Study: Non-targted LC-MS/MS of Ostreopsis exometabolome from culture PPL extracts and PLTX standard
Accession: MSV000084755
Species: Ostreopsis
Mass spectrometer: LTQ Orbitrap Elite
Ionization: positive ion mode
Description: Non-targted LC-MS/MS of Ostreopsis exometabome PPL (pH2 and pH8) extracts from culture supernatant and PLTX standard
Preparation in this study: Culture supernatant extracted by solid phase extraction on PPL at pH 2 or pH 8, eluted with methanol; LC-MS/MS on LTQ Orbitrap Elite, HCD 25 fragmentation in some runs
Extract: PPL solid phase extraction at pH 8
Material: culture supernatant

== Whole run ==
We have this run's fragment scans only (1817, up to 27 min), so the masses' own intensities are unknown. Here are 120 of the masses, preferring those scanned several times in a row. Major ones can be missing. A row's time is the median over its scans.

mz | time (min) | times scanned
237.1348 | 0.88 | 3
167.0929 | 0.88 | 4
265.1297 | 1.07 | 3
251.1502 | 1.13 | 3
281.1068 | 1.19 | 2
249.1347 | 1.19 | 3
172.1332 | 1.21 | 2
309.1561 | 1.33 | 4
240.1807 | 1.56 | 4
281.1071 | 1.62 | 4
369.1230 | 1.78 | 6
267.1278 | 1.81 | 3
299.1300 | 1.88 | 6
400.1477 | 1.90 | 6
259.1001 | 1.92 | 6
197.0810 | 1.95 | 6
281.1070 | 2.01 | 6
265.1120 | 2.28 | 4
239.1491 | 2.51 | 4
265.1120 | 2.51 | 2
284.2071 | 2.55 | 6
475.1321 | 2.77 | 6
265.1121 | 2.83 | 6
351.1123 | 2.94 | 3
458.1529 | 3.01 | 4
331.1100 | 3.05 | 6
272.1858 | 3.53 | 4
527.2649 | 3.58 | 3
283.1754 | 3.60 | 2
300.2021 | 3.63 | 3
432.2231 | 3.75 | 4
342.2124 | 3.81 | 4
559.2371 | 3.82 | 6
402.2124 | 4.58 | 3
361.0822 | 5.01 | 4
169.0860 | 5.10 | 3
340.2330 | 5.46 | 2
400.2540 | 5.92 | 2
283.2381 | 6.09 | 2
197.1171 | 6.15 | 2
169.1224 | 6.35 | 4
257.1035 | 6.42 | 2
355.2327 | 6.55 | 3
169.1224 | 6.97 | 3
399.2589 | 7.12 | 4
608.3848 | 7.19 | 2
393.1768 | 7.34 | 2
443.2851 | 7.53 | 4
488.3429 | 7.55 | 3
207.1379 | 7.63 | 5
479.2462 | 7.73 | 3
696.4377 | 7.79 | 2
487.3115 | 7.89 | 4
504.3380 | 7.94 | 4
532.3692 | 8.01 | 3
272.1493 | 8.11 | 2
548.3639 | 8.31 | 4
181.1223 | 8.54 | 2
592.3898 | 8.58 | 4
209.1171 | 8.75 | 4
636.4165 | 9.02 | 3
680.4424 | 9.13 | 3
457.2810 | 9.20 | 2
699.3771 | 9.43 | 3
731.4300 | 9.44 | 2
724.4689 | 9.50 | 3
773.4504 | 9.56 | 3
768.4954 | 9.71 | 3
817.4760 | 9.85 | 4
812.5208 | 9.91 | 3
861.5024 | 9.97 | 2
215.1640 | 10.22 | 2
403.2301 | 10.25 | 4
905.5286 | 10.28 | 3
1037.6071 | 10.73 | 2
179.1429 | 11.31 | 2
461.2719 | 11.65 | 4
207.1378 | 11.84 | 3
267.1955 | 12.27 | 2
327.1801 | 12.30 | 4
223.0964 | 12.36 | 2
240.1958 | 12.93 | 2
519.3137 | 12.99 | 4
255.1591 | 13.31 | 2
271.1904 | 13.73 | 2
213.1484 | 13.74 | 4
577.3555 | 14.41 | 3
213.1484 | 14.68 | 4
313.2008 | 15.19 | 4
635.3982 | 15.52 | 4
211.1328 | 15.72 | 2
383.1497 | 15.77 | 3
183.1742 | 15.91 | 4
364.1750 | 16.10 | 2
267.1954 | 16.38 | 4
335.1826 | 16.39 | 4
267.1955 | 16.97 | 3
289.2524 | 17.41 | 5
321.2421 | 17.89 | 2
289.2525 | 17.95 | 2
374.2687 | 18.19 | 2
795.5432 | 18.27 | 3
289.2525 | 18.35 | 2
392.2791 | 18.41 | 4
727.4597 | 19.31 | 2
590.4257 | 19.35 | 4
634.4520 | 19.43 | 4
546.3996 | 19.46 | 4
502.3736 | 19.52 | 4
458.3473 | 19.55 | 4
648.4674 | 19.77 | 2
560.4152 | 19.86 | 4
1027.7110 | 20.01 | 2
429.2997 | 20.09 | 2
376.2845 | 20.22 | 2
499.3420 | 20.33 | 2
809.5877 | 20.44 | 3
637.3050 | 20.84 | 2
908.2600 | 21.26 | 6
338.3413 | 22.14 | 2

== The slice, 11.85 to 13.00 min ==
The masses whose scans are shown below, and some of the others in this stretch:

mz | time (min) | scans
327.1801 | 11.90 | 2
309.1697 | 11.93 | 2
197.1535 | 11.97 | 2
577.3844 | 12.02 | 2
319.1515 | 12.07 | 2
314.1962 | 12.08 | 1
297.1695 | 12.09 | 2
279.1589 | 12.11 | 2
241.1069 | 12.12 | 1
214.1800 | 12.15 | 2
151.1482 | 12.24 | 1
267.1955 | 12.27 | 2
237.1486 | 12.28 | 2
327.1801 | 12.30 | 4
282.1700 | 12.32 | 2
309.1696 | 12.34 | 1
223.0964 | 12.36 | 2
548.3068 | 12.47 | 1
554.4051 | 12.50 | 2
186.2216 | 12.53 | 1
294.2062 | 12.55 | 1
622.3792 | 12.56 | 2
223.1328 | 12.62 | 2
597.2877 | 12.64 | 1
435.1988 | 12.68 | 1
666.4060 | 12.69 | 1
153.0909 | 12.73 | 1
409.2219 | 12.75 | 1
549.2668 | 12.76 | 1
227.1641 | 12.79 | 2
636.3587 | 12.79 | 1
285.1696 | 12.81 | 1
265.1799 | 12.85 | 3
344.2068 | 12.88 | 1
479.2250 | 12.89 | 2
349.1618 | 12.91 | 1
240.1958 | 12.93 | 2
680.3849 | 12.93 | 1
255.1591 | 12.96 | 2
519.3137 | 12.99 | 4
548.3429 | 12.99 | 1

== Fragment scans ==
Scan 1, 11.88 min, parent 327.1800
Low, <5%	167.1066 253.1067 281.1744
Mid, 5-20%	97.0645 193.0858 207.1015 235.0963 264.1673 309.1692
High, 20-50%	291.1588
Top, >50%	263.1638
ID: The ion is C17H27O6+. (p = 0.99).
Annotated peaks: m/z 97.0645 C6H9O+ | m/z 193.0858 C11H13O3+ | m/z 207.1015 C12H15O3+ | m/z 253.1067 C13H17O5+ loss of C4H10O | m/z 263.1638 C16H23O3+ loss of CH2O2 + H2O | m/z 281.1744 C16H25O4+ loss of CH2O2 | m/z 291.1588 C17H23O4+ loss of 2 H2O | m/z 309.1692 C17H25O5+ loss of H2O

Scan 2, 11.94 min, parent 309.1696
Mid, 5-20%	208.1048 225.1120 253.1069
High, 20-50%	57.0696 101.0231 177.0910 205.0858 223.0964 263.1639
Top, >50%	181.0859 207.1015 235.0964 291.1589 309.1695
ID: The ion is C17H25O5+. (p = 0.99).
Annotated peaks: m/z 57.0696 C4H9+ | m/z 101.0231 C4H5O3+ | m/z 177.0910 C11H13O2+ | m/z 181.0859 C10H13O3+ | m/z 205.0858 C12H13O3+ | m/z 207.1015 C12H15O3+ | m/z 223.0964 C12H15O4+ loss of C5H10O | m/z 225.1120 C12H17O4+ loss of C5H8O | m/z 235.0964 C13H15O4+ loss of C4H10O | m/z 253.1069 C13H17O5+ loss of C4H8 | m/z 263.1639 C16H23O3+ loss of CH2O2 | m/z 291.1589 C17H23O4+ loss of H2O | m/z 309.1695 precursor

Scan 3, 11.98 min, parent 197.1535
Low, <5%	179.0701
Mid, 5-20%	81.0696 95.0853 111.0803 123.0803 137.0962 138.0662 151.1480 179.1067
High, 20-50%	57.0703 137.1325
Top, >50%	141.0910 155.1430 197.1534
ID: The ion is C12H21O2+. (p = 1.00).
Annotated peaks: m/z 57.0703 C4H9+ | m/z 81.0696 C6H9+ | m/z 95.0853 C7H11+ | m/z 111.0803 C7H11O+ loss of C5H10O | m/z 123.0803 C8H11O+ loss of C4H10O | m/z 137.0962 C9H13O+ loss of C3H8O | m/z 137.1325 C10H17+ loss of C2H4O2 | m/z 141.0910 C8H13O2+ loss of C4H8 | m/z 151.1480 C11H19+ loss of CH2O2 | m/z 155.1430 C10H19O+ loss of C2H2O | m/z 197.1534 precursor

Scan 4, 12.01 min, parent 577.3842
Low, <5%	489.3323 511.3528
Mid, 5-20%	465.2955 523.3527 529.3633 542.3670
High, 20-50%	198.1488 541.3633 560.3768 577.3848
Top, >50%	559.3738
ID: Ion formula probably C32H53N2O7+. (p = 0.55).
Annotated peaks: m/z 198.1488 C11H20NO2+ | m/z 465.2955 C25H41N2O6+ | m/z 523.3527 C32H47N2O4+ loss of 3 H2O | m/z 529.3633 C31H49N2O5+ loss of CH4O2 | m/z 541.3633 C32H49N2O5+ loss of 2 H2O | m/z 559.3738 C32H51N2O6+ loss of H2O | m/z 577.3848 precursor

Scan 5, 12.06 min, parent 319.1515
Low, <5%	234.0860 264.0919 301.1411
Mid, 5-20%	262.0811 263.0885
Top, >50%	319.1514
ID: Ion C16H24NaO5+, likely [M+Na]+ of C16H24O5; structure open. (p = 0.80).
Annotated peaks: m/z 262.0811 C12H15NaO5+• | m/z 263.0885 C12H16NaO5+ loss of C4H8 | m/z 301.1411 C16H22NaO4+ loss of H2O | m/z 319.1514 precursor

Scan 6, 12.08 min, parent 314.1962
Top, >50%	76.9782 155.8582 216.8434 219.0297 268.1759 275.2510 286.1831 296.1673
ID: Comes out with scan 5, and together they fit one molecule, C16H24O5, as [M+Na]+ there and [M+NH4]+ here. The ion is then C16H28NO5+.

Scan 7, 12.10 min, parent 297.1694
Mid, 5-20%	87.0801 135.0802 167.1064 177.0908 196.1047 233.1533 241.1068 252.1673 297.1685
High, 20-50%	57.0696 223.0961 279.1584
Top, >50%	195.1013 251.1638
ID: Appears at about the same time as scan 5, and the two masses fit one molecule, C16H24O5, as [M+Na]+ there and [M+H]+ here. That would make the ion C16H25O5+.
Annotated peaks: m/z 57.0696 C4H9+ | m/z 87.0801 C5H11O+ | m/z 135.0802 C9H11O+ | m/z 167.1064 C10H15O2+ | m/z 177.0908 C11H13O2+ | m/z 195.1013 C11H15O3+ | m/z 223.0961 C12H15O4+ loss of C4H10O | m/z 233.1533 C15H21O2+ loss of CH2O2 + H2O | m/z 241.1068 C12H17O5+ loss of C4H8 | m/z 251.1638 C15H23O3+ loss of CH2O2 | m/z 279.1584 C16H23O4+ loss of H2O | m/z 297.1685 precursor

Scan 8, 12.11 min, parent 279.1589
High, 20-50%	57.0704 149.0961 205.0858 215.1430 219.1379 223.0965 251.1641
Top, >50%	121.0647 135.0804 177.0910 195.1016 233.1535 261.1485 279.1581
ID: The ion is C16H23O4+. (p = 1.00). Likely class: Prenol lipids.
Annotated peaks: m/z 57.0704 C4H9+ | m/z 121.0647 C8H9O+ | m/z 135.0804 C9H11O+ | m/z 149.0961 C10H13O+ | m/z 177.0910 C11H13O2+ | m/z 195.1016 C11H15O3+ loss of C5H8O | m/z 205.0858 C12H13O3+ loss of C4H10O | m/z 215.1430 C15H19O+ loss of CH2O2 + H2O | m/z 219.1379 C14H19O2+ loss of C2H4O2 | m/z 223.0965 C12H15O4+ loss of C4H8 | m/z 233.1535 C15H21O2+ loss of CH2O2 | m/z 251.1641 C15H23O3+ loss of CO | m/z 261.1485 C16H21O3+ loss of H2O | m/z 279.1581 precursor

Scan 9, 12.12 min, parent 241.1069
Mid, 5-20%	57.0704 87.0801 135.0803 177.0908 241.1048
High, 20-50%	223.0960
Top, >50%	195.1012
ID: Ion C12H17O5+, likely [M+H]+ of C12H16O5; structure open. (p = 0.96).
Annotated peaks: m/z 57.0704 C4H9+ | m/z 87.0801 C5H11O+ | m/z 135.0803 C9H11O+ | m/z 177.0908 C11H13O2+ loss of CH2O2 + H2O | m/z 195.1012 C11H15O3+ loss of CH2O2 | m/z 223.0960 C12H15O4+ loss of H2O | m/z 241.1048 precursor
Candidates for C12H16O5 [M+H]+, with the chance of each: 6-[5-(carboxymethyl)furan-2-yl]hexanoic acid, O=C(O)CCCCCc1ccc(CC(=O)O)o1: 10% | 2-carboxyethyl-5-furanpentanoic acid, O=C(O)CCCCc1ccc(CCC(=O)O)o1: 10% | CMPF, CCCc1oc(CCC(=O)O)c(C(=O)O)c1C: 9% | (4-Hexyl-2,5-dioxo-2,5-dihydro-3-furanyl)acetic acid, CCCCCCC1=C(CC(=O)O)C(=O)OC1=O: 7% | other: 64%

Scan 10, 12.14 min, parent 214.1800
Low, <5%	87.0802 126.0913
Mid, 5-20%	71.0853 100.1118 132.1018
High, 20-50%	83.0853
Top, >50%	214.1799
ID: The ion is C12H24NO2+. (p = 1.00).
Annotated peaks: m/z 71.0853 C5H11+ | m/z 83.0853 C6H11+ | m/z 87.0802 C5H11O+ | m/z 100.1118 C6H14N+ | m/z 126.0913 C7H12NO+ loss of C5H12O | m/z 132.1018 C6H14NO2+ loss of C6H10 | m/z 214.1799 precursor

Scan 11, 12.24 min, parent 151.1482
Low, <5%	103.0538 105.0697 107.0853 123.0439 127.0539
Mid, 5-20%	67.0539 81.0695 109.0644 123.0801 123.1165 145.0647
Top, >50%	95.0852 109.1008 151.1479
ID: The ion is C11H19+. (p = 1.00).
Annotated peaks: m/z 67.0539 C5H7+ loss of C6H12 | m/z 81.0695 C6H9+ loss of C5H10 | m/z 95.0852 C7H11+ loss of C4H8 | m/z 109.1008 C8H13+ loss of C3H6 | m/z 123.1165 C9H15+ loss of C2H4 | m/z 151.1479 precursor

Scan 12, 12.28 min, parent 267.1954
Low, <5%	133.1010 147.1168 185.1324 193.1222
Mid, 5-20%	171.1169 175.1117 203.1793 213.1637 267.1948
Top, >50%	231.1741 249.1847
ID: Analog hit: aphidicolin | CC1(CO)C(O)CCC2(C)C1CCC1CC3CC12CCC3(O)CO | [M+H-H2O]+ | delta -54.0470 | -C4H6. Ion formula C16H27O3+. The link is tentative.
Annotated peaks: m/z 133.1010 C10H13+ | m/z 147.1168 C11H15+ | m/z 171.1169 C13H15+ | m/z 185.1324 C14H17+ | m/z 203.1793 C15H23+ loss of CH2O2 + H2O | m/z 213.1637 C16H21+ loss of 3 H2O | m/z 231.1741 C16H23O+ loss of 2 H2O | m/z 249.1847 C16H25O2+ loss of H2O | m/z 267.1948 precursor

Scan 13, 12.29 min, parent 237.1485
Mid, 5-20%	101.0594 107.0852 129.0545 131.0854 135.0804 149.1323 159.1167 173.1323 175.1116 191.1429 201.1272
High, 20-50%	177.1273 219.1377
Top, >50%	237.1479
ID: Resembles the [M+H]+ spectrum of Terrecyclic Acid (C=C1C(=O)CC2C3CCC(C(=O)O)C12CC3(C)C, m/z 249.1485); the precursor differs by -C. Likely C14H20O3, observed as [M+H]+. Treat the relationship as a lead only.
Annotated peaks: m/z 107.0852 C8H11+ | m/z 131.0854 C10H11+ | m/z 135.0804 C9H11O+ | m/z 149.1323 C11H17+ loss of C3H4O3 | m/z 159.1167 C12H15+ loss of C2H6O3 | m/z 173.1323 C13H17+ loss of CH2O2 + H2O | m/z 175.1116 C12H15O+ loss of C2H6O2 | m/z 177.1273 C12H17O+ loss of C2H4O2 | m/z 191.1429 C13H19O+ loss of CH2O2 | m/z 201.1272 C14H17O+ loss of 2 H2O | m/z 219.1377 C14H19O2+ loss of H2O | m/z 237.1479 precursor

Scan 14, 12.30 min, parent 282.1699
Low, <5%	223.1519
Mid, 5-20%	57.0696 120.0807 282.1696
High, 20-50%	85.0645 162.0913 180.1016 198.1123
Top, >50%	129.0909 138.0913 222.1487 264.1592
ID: Ion C15H24NO4+, likely [M+H]+ of C15H23NO4; structure open. (p = 0.99).
Annotated peaks: m/z 57.0696 C4H9+ | m/z 85.0645 C5H9O+ | m/z 120.0807 C8H10N+ | m/z 129.0909 C7H13O2+ | m/z 138.0913 C8H12NO+ | m/z 162.0913 C10H12NO+ | m/z 180.1016 C10H14NO2+ | m/z 198.1123 C10H16NO3+ loss of C5H8O | m/z 222.1487 C13H20NO2+ loss of C2H4O2 | m/z 264.1592 C15H22NO3+ loss of H2O | m/z 282.1696 precursor

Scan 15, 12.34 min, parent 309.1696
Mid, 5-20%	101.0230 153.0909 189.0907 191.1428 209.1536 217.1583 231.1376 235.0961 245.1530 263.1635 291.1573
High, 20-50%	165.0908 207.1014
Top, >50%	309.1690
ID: The ion is C17H25O5+. (p = 0.99).
Annotated peaks: m/z 101.0230 C4H5O3+ | m/z 153.0909 C9H13O2+ | m/z 165.0908 C10H13O2+ | m/z 189.0907 C12H13O2+ | m/z 191.1428 C13H19O+ | m/z 207.1014 C12H15O3+ | m/z 209.1536 C13H21O2+ | m/z 217.1583 C15H21O+ loss of C2H4O4 | m/z 231.1376 C15H19O2+ loss of C2H6O3 | m/z 235.0961 C13H15O4+ loss of C4H10O | m/z 245.1530 C16H21O2+ loss of CH2O2 + H2O | m/z 263.1635 C16H23O3+ loss of CH2O2 | m/z 309.1690 precursor

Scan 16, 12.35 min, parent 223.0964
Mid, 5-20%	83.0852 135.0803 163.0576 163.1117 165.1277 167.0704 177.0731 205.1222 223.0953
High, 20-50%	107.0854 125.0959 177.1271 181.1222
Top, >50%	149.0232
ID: Ion C12H15O4+, likely [M+H]+ of C12H14O4; structure open. (p = 0.95).
Annotated peaks: m/z 83.0852 C6H11+ | m/z 107.0854 C8H11+ | m/z 125.0959 C8H13O+ loss of C4H2O3 | m/z 135.0803 C9H11O+ loss of C3H4O3 | m/z 149.0232 C8H5O3+ loss of C4H10O | m/z 167.0704 C9H11O3+ loss of C3H4O | m/z 223.0953 precursor
Candidates for C12H14O4 [M+H]+, with the chance of each: Monobutyl phthalate, CCCCOC(=O)c1ccccc1C(=O)O: 16% | Diethyl phthalate, CCOC(=O)c1ccccc1C(=O)OCC: 11% | other: 73%

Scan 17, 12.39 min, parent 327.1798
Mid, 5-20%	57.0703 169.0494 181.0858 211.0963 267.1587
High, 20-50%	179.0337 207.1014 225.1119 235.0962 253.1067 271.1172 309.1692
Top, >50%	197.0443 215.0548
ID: The ion is C17H27O6+. (p = 1.00).
Annotated peaks: m/z 57.0703 C4H9+ | m/z 169.0494 C8H9O4+ | m/z 179.0337 C9H7O4+ | m/z 181.0858 C10H13O3+ | m/z 197.0443 C9H9O5+ | m/z 207.1014 C12H15O3+ | m/z 211.0963 C11H15O4+ | m/z 215.0548 C9H11O6+ | m/z 225.1119 C12H17O4+ | m/z 253.1067 C13H17O5+ loss of C4H10O | m/z 267.1587 C15H23O4+ loss of C2H4O2 | m/z 271.1172 C13H19O6+ loss of C4H8 | m/z 309.1692 C17H25O5+ loss of H2O

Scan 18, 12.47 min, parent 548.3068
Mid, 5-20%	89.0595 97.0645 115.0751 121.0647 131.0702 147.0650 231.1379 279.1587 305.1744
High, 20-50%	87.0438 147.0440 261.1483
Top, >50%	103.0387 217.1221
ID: Ion C26H46NO11+, likely [M+NH4]+ of C26H42O11; structure open. (p = 0.99).
Annotated peaks: m/z 87.0438 C4H7O2+ | m/z 89.0595 C4H9O2+ | m/z 97.0645 C6H9O+ | m/z 103.0387 C4H7O3+ | m/z 115.0751 C6H11O2+ | m/z 121.0647 C8H9O+ | m/z 131.0702 C6H11O3+ | m/z 147.0440 C9H7O2+ | m/z 147.0650 C6H11O4+ | m/z 217.1221 C14H17O2+ | m/z 231.1379 C15H19O2+ | m/z 261.1483 C16H21O3+ | m/z 279.1587 C16H23O4+

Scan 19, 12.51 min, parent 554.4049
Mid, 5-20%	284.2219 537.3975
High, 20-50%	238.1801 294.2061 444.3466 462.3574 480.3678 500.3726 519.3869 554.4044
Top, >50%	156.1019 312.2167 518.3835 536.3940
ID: The ion is C31H56NO7+. (p = 0.91).
Annotated peaks: m/z 156.1019 C8H14NO2+ | m/z 238.1801 C14H24NO2+ | m/z 284.2219 C16H30NO3+ | m/z 294.2061 C17H28NO3+ | m/z 312.2167 C17H30NO4+ | m/z 444.3466 C28H46NO3+ | m/z 462.3574 C28H48NO4+ loss of C3H8O3 | m/z 480.3678 C28H50NO5+ loss of C3H6O2 | m/z 500.3726 C31H50NO4+ loss of 3 H2O | m/z 518.3835 C31H52NO5+ loss of 2 H2O | m/z 536.3940 C31H54NO6+ loss of H2O | m/z 554.4044 precursor

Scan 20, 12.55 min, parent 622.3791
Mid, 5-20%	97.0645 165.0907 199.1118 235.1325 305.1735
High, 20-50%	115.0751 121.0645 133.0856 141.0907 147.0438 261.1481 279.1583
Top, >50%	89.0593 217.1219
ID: Ion C30H56NO12+, likely [M+NH4]+ of C30H52O12; structure open. (p = 0.93).
Annotated peaks: m/z 89.0593 C4H9O2+ | m/z 97.0645 C6H9O+ | m/z 115.0751 C6H11O2+ | m/z 121.0645 C8H9O+ | m/z 133.0856 C6H13O3+ | m/z 141.0907 C8H13O2+ | m/z 147.0438 C9H7O2+ | m/z 165.0907 C10H13O2+ | m/z 199.1118 C14H15O+ | m/z 217.1219 C14H17O2+ | m/z 235.1325 C14H19O3+ | m/z 261.1481 C16H21O3+ | m/z 279.1583 C16H23O4+ | m/z 305.1735 C18H25O4+

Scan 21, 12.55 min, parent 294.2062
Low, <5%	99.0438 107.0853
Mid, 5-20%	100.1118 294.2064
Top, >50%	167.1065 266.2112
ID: The ion is C17H28NO3+. (p = 0.99).
Annotated peaks: m/z 100.1118 C6H14N+ | m/z 167.1065 C10H15O2+ | m/z 266.2112 C16H28NO2+ loss of CO | m/z 294.2064 precursor

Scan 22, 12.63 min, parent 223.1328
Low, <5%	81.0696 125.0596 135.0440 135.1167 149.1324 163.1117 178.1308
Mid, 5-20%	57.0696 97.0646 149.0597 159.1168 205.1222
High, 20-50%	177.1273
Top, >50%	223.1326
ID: Ion C13H19O3+, likely [M+H]+ of C13H18O3; structure open. (p = 0.87).
Annotated peaks: m/z 57.0696 C4H9+ | m/z 81.0696 C6H9+ | m/z 97.0646 C6H9O+ | m/z 125.0596 C7H9O2+ loss of C6H10O | m/z 135.0440 C8H7O2+ loss of C5H12O | m/z 135.1167 C10H15+ loss of C3H4O3 | m/z 149.0597 C9H9O2+ loss of C4H10O | m/z 149.1324 C11H17+ loss of C2H2O3 | m/z 159.1168 C12H15+ loss of CH2O2 + H2O | m/z 163.1117 C11H15O+ loss of C2H4O2 | m/z 177.1273 C12H17O+ loss of CH2O2 | m/z 205.1222 C13H17O2+ loss of H2O | m/z 223.1326 precursor

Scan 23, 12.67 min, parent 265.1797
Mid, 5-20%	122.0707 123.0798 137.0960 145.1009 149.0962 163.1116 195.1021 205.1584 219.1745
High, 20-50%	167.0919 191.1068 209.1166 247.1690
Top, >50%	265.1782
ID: The ion is C16H25O3+. (p = 0.98).
Annotated peaks: m/z 123.0798 C8H11O+ | m/z 137.0960 C9H13O+ | m/z 145.1009 C11H13+ | m/z 149.0962 C10H13O+ | m/z 163.1116 C11H15O+ | m/z 191.1068 C12H15O2+ loss of C4H10O | m/z 195.1021 C11H15O3+ loss of C5H10 | m/z 205.1584 C14H21O+ loss of C2H4O2 | m/z 209.1166 C12H17O3+ loss of C4H8 | m/z 219.1745 C15H23O+ loss of CH2O2 | m/z 247.1690 C16H23O2+ loss of H2O | m/z 265.1782 precursor

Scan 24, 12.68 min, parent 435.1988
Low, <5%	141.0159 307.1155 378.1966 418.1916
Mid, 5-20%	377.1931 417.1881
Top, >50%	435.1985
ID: Ion C21H32NaO8+, likely [M+Na]+ of C21H32O8; structure open. (p = 0.97).
Annotated peaks: m/z 141.0159 C4H6NaO4+ | m/z 307.1155 C14H20NaO6+ | m/z 377.1931 C19H30NaO6+ loss of C2H2O2 | m/z 417.1881 C21H30NaO7+ loss of H2O | m/z 435.1985 precursor

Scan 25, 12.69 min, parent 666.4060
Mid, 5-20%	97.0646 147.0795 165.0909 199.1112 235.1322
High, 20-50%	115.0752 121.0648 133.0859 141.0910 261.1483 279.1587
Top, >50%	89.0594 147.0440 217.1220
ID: Ion formula probably C32H60NO13+. (p = 0.51).
Annotated peaks: m/z 89.0594 C4H9O2+ | m/z 97.0646 C6H9O+ | m/z 115.0752 C6H11O2+ | m/z 121.0648 C8H9O+ | m/z 133.0859 C6H13O3+ | m/z 141.0910 C8H13O2+ | m/z 147.0440 C9H7O2+ | m/z 147.0795 C10H11O+ | m/z 165.0909 C10H13O2+ | m/z 199.1112 C14H15O+ | m/z 217.1220 C14H17O2+ | m/z 235.1322 C14H19O3+ | m/z 261.1483 C16H21O3+ | m/z 279.1587 C16H23O4+

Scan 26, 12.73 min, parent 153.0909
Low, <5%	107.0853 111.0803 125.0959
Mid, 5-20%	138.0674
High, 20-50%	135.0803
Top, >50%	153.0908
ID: The ion is C9H13O2+. (p = 1.00).
Annotated peaks: m/z 107.0853 C8H11+ loss of CH2O2 | m/z 111.0803 C7H11O+ loss of C2H2O | m/z 125.0959 C8H13O+ loss of CO | m/z 135.0803 C9H11O+ loss of H2O | m/z 138.0674 C8H10O2+• | m/z 153.0908 precursor

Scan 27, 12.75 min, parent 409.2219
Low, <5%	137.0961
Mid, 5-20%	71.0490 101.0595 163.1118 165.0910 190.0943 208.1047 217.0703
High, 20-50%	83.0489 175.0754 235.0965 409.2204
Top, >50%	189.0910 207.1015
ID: Formula C22H32O7 ([M+H]+), rings plus double bonds: 7. No structure assigned.
Annotated peaks: m/z 71.0490 C4H7O+ | m/z 83.0489 C5H7O+ | m/z 101.0595 C5H9O2+ | m/z 137.0961 C9H13O+ | m/z 163.1118 C11H15O+ | m/z 165.0910 C10H13O2+ | m/z 175.0754 C11H11O2+ | m/z 189.0910 C12H13O2+ | m/z 207.1015 C12H15O3+ | m/z 217.0703 C9H13O6+ | m/z 235.0965 C13H15O4+ | m/z 409.2204 precursor

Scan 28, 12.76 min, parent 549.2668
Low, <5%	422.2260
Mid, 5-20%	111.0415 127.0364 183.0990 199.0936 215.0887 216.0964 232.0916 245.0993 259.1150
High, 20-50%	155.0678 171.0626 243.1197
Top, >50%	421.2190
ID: Ion C27H42NaO10+, likely [M+Na]+ of C27H42O10; structure open. (p = 0.93).
Annotated peaks: m/z 111.0415 C4H8NaO2+ | m/z 127.0364 C4H8NaO3+ | m/z 155.0678 C6H12NaO3+ | m/z 171.0626 C6H12NaO4+ | m/z 183.0990 C8H16NaO3+ | m/z 199.0936 C8H16NaO4+ | m/z 215.0887 C8H16NaO5+ | m/z 243.1197 C10H20NaO5+ | m/z 245.0993 C9H18NaO6+ | m/z 259.1150 C10H20NaO6+ | m/z 421.2190 C21H34NaO7+

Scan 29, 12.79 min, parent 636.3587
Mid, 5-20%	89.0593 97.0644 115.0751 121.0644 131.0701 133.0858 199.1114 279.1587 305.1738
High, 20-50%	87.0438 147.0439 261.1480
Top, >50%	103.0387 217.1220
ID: Ion C30H54NO13+, likely [M+NH4]+ of C30H50O13; structure open. (p = 0.98).
Annotated peaks: m/z 87.0438 C4H7O2+ | m/z 89.0593 C4H9O2+ | m/z 97.0644 C6H9O+ | m/z 103.0387 C4H7O3+ | m/z 115.0751 C6H11O2+ | m/z 121.0644 C8H9O+ | m/z 131.0701 C6H11O3+ | m/z 133.0858 C6H13O3+ | m/z 147.0439 C9H7O2+ | m/z 199.1114 C14H15O+ | m/z 217.1220 C14H17O2+ | m/z 261.1480 C16H21O3+ | m/z 279.1587 C16H23O4+ | m/z 305.1738 C18H25O4+

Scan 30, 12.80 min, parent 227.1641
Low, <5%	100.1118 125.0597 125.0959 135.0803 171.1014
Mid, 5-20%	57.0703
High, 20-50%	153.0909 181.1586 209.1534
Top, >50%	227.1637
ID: The ion is C13H23O3+. (p = 1.00).
Annotated peaks: m/z 57.0703 C4H9+ | m/z 125.0597 C7H9O2+ | m/z 125.0959 C8H13O+ | m/z 153.0909 C9H13O2+ loss of C4H10O | m/z 171.1014 C9H15O3+ loss of C4H8 | m/z 181.1586 C12H21O+ loss of CH2O2 | m/z 209.1534 C13H21O2+ loss of H2O | m/z 227.1637 precursor

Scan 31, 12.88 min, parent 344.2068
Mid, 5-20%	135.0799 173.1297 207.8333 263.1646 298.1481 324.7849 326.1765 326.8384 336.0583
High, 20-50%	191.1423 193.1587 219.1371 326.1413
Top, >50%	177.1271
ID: Ion formula probably C17H30NO6+. (p = 0.81).
Annotated peaks: m/z 135.0799 C9H11O+ | m/z 177.1271 C12H17O+ | m/z 191.1423 C13H19O+ | m/z 193.1587 C13H21O+ | m/z 219.1371 C14H19O2+ | m/z 263.1646 C16H23O3+

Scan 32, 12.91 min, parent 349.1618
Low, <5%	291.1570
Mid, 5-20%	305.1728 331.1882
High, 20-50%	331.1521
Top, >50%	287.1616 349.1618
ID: Ion C17H26NaO6+, likely [M+Na]+ of C17H26O6; structure open. (p = 0.94).
Annotated peaks: m/z 287.1616 C16H24NaO3+ loss of CH2O3 | m/z 291.1570 C15H24NaO4+ loss of C2H2O2 | m/z 305.1728 C16H26NaO4+ loss of CO2 | m/z 331.1521 C17H24NaO5+ loss of H2O | m/z 349.1618 precursor

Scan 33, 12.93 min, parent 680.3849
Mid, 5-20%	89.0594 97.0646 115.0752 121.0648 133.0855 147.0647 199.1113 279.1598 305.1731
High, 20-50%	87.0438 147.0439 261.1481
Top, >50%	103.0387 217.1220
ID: Ion C32H58NO14+, likely [M+NH4]+ of C32H54O14; structure open. (p = 0.98).
Annotated peaks: m/z 87.0438 C4H7O2+ | m/z 89.0594 C4H9O2+ | m/z 97.0646 C6H9O+ | m/z 103.0387 C4H7O3+ | m/z 115.0752 C6H11O2+ | m/z 121.0648 C8H9O+ | m/z 133.0855 C6H13O3+ | m/z 147.0439 C9H7O2+ | m/z 147.0647 C6H11O4+ | m/z 199.1113 C14H15O+ | m/z 217.1220 C14H17O2+ | m/z 261.1481 C16H21O3+

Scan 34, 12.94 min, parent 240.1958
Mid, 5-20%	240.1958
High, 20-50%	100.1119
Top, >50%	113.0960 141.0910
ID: Ion C14H26NO2+, likely [M+H]+ of C14H25NO2; structure open. (p = 0.96).
Annotated peaks: m/z 100.1119 C6H14N+ | m/z 113.0960 C7H13O+ | m/z 141.0910 C8H13O2+ loss of C6H13N | m/z 240.1958 precursor

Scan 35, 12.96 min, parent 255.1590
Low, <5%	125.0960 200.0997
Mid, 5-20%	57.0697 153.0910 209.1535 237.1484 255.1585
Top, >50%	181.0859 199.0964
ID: The ion is C14H23O4+. (p = 1.00).
Annotated peaks: m/z 57.0697 C4H9+ | m/z 153.0910 C9H13O2+ | m/z 181.0859 C10H13O3+ loss of C4H10O | m/z 199.0964 C10H15O4+ loss of C4H8 | m/z 209.1535 C13H21O2+ loss of CH2O2 | m/z 237.1484 C14H21O3+ loss of H2O | m/z 255.1585 precursor

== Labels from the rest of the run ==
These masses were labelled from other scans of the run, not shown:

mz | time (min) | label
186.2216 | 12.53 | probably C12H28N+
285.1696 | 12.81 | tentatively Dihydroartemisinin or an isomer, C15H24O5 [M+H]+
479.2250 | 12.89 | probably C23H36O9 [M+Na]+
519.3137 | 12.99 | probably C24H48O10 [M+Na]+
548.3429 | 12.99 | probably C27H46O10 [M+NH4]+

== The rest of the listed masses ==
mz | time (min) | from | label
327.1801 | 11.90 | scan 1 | C17H27O6+
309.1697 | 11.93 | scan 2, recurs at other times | C17H25O5+ (perhaps background, or a peak's tail)
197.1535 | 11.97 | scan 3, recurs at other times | C12H21O2+ (perhaps background, or a peak's tail)
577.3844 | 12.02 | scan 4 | tentatively C32H53N2O7+
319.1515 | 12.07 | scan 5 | probably C16H24O5 [M+Na]+
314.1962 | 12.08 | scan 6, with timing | probably [M+NH4]+ of the molecule that gives 319.1515 (C16H24O5)
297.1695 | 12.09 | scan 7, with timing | probably [M+H]+ of the molecule that gives 319.1515 (C16H24O5)
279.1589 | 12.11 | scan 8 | C16H23O4+
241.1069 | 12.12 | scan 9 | probably C12H16O5 [M+H]+
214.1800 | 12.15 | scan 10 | C12H24NO2+
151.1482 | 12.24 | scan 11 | C11H19+
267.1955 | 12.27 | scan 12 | C16H27O3+
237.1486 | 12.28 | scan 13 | probably C14H20O3 [M+H]+
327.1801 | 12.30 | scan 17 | C17H27O6+
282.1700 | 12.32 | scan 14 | probably C15H23NO4 [M+H]+
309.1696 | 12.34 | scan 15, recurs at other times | C17H25O5+ (perhaps background, or a peak's tail)
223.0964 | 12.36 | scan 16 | probably C12H14O4 [M+H]+
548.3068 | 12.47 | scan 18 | probably C26H42O11 [M+NH4]+
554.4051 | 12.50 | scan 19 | C31H56NO7+
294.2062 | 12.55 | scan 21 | C17H28NO3+
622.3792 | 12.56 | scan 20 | probably C30H52O12 [M+NH4]+
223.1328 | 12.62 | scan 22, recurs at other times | probably C13H18O3 [M+H]+ (perhaps background, or a peak's tail)
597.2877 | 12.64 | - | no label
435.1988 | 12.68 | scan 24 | probably C21H32O8 [M+Na]+
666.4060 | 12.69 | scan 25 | tentatively C32H60NO13+
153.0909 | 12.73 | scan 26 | C9H13O2+
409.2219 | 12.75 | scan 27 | probably C22H32O7 [M+H]+
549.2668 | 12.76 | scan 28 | probably C27H42O10 [M+Na]+
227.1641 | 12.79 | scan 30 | C13H23O3+
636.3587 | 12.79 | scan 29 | probably C30H50O13 [M+NH4]+
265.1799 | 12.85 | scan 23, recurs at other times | C16H25O3+ (perhaps background, or a peak's tail)
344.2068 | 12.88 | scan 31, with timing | probably [M+NH4]+ of the molecule that gives 349.1618 (C17H26O6)
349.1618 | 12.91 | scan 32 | probably C17H26O6 [M+Na]+
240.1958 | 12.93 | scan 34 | probably C14H25NO2 [M+H]+
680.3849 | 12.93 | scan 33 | probably C32H54O14 [M+NH4]+
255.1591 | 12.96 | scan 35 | C14H23O4+

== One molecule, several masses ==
- At 12.07 min, 3 masses probably come from one molecule, C16H24O5: 319.1515 [M+Na]+, 297.1695 [M+H]+ and 314.1962 [M+NH4]+.
- At 12.91 min, 2 masses probably come from one molecule, C17H26O6: 349.1618 [M+Na]+ and 344.2068 [M+NH4]+.